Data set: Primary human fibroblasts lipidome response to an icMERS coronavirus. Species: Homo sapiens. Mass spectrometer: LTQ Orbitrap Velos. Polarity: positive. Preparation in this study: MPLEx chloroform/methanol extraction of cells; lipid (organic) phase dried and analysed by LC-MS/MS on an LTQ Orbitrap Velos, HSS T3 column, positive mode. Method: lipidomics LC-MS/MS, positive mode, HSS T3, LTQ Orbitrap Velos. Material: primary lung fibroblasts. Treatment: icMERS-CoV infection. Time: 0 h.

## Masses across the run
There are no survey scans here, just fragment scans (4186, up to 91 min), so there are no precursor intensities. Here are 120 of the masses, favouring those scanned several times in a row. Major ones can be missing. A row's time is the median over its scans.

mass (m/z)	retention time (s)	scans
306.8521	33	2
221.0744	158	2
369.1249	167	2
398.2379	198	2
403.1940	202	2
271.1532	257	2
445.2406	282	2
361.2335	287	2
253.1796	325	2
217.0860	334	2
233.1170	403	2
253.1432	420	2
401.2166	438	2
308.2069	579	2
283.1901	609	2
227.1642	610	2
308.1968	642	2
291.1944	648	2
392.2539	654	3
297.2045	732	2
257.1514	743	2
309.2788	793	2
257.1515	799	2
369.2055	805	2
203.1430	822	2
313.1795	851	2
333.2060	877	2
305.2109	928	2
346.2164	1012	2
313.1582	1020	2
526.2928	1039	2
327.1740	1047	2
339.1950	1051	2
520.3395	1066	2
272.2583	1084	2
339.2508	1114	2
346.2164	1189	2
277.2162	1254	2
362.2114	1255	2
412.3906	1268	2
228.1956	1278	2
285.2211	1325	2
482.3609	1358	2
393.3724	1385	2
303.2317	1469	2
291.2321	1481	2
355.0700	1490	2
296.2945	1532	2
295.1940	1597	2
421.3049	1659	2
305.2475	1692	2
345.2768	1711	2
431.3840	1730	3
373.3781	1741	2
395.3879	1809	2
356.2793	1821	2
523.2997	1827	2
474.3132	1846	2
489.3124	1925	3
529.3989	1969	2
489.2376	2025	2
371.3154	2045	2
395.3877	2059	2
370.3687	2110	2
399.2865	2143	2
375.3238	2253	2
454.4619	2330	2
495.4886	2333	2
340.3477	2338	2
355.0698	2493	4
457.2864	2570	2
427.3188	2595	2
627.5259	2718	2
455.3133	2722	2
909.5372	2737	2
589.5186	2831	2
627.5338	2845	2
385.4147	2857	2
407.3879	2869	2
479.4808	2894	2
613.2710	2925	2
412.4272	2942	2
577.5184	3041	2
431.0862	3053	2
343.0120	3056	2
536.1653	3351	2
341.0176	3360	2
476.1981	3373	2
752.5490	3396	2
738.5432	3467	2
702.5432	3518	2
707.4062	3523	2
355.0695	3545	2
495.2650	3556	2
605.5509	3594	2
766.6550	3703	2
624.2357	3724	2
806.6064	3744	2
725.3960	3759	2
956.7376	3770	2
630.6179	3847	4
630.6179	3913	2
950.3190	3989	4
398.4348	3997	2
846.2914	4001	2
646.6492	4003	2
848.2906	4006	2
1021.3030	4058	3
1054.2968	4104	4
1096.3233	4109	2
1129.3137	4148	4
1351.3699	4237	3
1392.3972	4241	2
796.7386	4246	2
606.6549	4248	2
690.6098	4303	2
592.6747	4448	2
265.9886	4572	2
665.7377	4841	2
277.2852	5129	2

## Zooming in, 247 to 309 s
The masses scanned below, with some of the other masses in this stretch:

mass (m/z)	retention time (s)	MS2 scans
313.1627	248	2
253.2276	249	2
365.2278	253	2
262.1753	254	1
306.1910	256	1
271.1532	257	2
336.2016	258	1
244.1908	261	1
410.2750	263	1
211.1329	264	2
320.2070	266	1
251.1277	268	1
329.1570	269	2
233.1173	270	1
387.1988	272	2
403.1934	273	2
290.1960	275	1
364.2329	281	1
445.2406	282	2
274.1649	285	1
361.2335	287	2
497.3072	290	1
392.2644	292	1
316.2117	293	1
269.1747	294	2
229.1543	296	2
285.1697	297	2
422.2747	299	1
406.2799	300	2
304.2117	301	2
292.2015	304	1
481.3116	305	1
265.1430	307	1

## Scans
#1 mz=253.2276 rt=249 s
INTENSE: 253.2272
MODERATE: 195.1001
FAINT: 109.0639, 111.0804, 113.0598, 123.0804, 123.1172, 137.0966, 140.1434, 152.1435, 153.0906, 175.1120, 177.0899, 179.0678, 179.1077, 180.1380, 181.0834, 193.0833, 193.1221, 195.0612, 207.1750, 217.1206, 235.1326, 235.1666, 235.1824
Low-mass fragments fit 152.1435 C10H18N+, 140.1434 C9H18N+, 137.0966 C9H13O+, 123.1172 C9H15+, 123.0804 C8H11O+, 111.0804 C7H11O+. No confident formula. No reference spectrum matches.

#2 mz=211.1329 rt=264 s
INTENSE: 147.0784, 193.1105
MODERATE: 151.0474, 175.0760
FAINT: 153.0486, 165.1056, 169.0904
Composition C12H19O3+; not identified further. A better scan would help confirm this. Some main peaks are unassigned, so the spectrum may be mixed.

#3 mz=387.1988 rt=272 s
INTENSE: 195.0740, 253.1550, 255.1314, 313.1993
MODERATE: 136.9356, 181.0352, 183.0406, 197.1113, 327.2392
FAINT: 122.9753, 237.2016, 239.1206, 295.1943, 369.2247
Best ion formula, uncertain: C17H32NaO8+. A better scan would help confirm this.

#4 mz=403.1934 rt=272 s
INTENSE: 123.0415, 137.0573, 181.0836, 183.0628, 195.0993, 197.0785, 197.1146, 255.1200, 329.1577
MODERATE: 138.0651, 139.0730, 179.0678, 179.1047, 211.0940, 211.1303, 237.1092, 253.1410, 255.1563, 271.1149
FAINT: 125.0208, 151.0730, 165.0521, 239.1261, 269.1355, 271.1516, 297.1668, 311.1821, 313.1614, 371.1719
C17H32NaO9+; most likely C17H32O9 as [M+Na]+. No structure assigned.
Assigned peaks:
- 123.0415 C5H8NaO2+
- 125.0208 C4H6NaO3+
- 137.0573 C6H10NaO2+
- 139.0730 C6H12NaO2+
- 151.0730 C7H12NaO2+
- 165.0521 C7H10NaO3+
- 179.0678 C8H12NaO3+
- 179.1047 C9H16NaO2+
- 181.0836 C8H14NaO3+
- 183.0628 C7H12NaO4+
- 195.0993 C9H16NaO3+
- 197.0785 C8H14NaO4+
- 197.1146 C9H18NaO3+
- 211.0940 C9H16NaO4+
- 211.1303 C10H20NaO3+
- 237.1092 C11H18NaO4+
- 239.1261 C11H20NaO4+
- 253.1410 C12H22NaO4+
- 255.1200 C11H20NaO5+
- 255.1563 C12H24NaO4+
- 269.1355 C12H22NaO5+
- 271.1149 C11H20NaO6+
- 271.1516 C12H24NaO5+
- 297.1668 C14H26NaO5+
- 311.1821 C15H28NaO5+
- 313.1614 C14H26NaO6+
- 329.1577 C14H26NaO7+

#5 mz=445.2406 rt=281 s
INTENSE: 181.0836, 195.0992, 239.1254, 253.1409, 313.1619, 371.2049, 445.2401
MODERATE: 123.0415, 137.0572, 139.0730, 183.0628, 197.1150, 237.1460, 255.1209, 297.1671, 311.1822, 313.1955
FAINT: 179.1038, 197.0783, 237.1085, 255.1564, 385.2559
Best ion formula, uncertain: C20H38NaO9+.
Assigned peaks:
- 123.0415 C5H8NaO2+
- 137.0572 C6H10NaO2+
- 139.0730 C6H12NaO2+
- 179.1038 C9H16NaO2+
- 181.0836 C8H14NaO3+
- 183.0628 C7H12NaO4+
- 195.0992 C9H16NaO3+
- 197.0783 C8H14NaO4+
- 197.1150 C9H18NaO3+
- 237.1460 C12H22NaO3+
- 239.1254 C11H20NaO4+
- 253.1409 C12H22NaO4+
- 255.1209 C11H20NaO5+
- 255.1564 C12H24NaO4+
- 297.1671 C14H26NaO5+
- 311.1822 C15H28NaO5+
- 313.1619 C14H26NaO6+
- 445.2401 precursor

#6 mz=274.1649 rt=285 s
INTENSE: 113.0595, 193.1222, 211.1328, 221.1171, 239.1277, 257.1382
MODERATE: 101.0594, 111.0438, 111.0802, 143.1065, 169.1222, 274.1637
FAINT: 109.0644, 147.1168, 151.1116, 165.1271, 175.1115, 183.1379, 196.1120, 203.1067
Composition C13H24NO5+; not identified further.
Assigned peaks:
- 101.0594 C5H9O2+
- 109.0644 C7H9O+
- 111.0438 C6H7O2+
- 111.0802 C7H11O+
- 113.0595 C6H9O2+
- 143.1065 C8H15O2+
- 147.1168 C11H15+
- 151.1116 C10H15O+
- 165.1271 C11H17O+
- 169.1222 C10H17O2+
- 175.1115 C12H15O+
- 183.1379 C11H19O2+
- 193.1222 C12H17O2+
- 203.1067 C13H15O2+
- 211.1328 C12H19O3+
- 221.1171 C13H17O3+
- 239.1277 C13H19O4+
- 257.1382 C13H21O5+
- 274.1637 precursor

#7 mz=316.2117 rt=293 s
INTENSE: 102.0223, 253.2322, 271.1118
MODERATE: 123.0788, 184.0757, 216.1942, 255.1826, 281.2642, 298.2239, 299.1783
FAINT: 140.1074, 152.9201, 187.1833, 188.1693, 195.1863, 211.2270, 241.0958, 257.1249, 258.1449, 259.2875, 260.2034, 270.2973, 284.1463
Best ion formula, uncertain: C16H30NO5+. Some main peaks are unassigned, so the spectrum may be mixed.

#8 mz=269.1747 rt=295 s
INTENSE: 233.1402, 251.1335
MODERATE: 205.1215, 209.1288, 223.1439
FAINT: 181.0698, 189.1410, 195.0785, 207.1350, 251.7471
Composition C15H25O4+; not identified further. A better scan would help confirm this. Some main peaks are unassigned, so the spectrum may be mixed.

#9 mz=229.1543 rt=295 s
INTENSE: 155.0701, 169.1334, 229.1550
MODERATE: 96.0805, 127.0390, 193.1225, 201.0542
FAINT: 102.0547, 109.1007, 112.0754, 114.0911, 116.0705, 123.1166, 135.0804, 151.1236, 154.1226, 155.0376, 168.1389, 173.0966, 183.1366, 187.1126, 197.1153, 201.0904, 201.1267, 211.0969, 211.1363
C11H21N2O3+; most likely C11H20N2O3 as [M+H]+. No structure assigned.
Assigned peaks:
- 96.0805 C6H10N+
- 102.0547 C4H8NO2+
- 109.1007 C8H13+
- 112.0754 C6H10NO+
- 114.0911 C6H12NO+
- 116.0705 C5H10NO2+
- 123.1166 C9H15+
- 127.0390 C6H7O3+
- 135.0804 C9H11O+
- 151.1236 C9H15N2+
- 154.1226 C9H16NO+
- 155.0701 C8H11O3+
- 168.1389 C10H18NO+
- 169.1334 C9H17N2O+
- 229.1550 precursor

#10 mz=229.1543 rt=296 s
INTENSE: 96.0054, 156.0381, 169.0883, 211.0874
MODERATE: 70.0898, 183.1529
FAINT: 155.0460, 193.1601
Composition C11H21N2O3+; not identified further. A better scan would help confirm this. Some main peaks are unassigned, so the spectrum may be mixed.

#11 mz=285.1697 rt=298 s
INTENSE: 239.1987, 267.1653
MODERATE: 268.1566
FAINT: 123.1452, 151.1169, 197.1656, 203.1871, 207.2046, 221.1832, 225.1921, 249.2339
Best ion formula, uncertain: C15H25O5+. Some main peaks are unassigned, so the spectrum may be mixed.

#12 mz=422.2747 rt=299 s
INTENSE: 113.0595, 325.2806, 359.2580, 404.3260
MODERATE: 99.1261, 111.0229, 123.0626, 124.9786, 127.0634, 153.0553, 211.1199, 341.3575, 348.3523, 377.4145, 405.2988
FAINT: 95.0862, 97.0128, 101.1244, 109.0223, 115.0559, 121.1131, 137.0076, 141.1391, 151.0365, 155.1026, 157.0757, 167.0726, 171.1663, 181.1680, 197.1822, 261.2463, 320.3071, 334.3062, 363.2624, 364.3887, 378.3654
Low-mass fragments fit 157.0757 C10H9N2+, 141.1391 C8H17N2+, 113.0595 C6H9O2+. No confident formula. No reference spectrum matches.

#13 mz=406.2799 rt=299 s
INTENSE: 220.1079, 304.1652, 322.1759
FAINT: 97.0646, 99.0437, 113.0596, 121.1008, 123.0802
Low-mass fragments fit 123.0802 C8H11O+, 121.1008 C9H13+, 99.0437 C5H7O2+, 97.0646 C6H9O+. No confident formula. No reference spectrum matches.

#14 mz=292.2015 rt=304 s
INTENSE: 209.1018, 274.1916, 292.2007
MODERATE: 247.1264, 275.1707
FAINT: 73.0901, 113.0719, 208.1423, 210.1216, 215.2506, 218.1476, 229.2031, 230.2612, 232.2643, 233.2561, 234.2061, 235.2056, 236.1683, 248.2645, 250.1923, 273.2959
Best ion formula, uncertain: C16H26N3O2+.

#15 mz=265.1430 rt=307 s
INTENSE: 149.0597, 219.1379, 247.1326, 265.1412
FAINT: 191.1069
Composition C15H21O4+; not identified further.
Assigned peaks:
- 149.0597 C9H9O2+
- 191.1069 C12H15O2+
- 219.1379 C14H19O2+
- 247.1326 C15H19O3+
- 265.1412 precursor

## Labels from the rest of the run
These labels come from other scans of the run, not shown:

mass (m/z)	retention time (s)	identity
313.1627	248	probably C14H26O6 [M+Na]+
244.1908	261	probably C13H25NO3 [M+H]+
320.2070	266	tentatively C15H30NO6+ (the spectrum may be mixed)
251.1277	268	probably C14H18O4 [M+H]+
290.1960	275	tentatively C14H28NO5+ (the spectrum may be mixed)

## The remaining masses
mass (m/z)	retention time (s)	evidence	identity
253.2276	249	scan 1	not assigned
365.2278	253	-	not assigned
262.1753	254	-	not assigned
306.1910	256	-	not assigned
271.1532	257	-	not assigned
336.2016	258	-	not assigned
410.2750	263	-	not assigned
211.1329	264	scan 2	probably C12H19O3+ (the spectrum may be mixed)
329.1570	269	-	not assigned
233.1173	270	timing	probably [M+H-H2O]+ of the molecule that gives 251.1277 (C14H18O4)
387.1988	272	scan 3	tentatively C17H32NaO8+
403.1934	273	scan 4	probably C17H32O9 [M+Na]+
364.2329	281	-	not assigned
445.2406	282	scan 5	tentatively C20H38NaO9+
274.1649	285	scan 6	C13H24NO5+
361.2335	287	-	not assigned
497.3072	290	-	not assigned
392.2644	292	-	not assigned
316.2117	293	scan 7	tentatively C16H30NO5+ (the spectrum may be mixed)
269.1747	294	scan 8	probably C15H25O4+ (the spectrum may be mixed)
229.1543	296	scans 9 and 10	probably C11H20N2O3 [M+H]+
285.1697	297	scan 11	tentatively C15H25O5+ (the spectrum may be mixed)
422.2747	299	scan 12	not assigned
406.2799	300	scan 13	not assigned
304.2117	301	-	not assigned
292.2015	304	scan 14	tentatively C16H26N3O2+
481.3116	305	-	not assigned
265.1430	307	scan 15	C15H21O4+

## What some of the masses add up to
- At 268 s, 2 masses probably come from one molecule, C14H18O4: 251.1277 [M+H]+ and 233.1173 [M+H-H2O]+.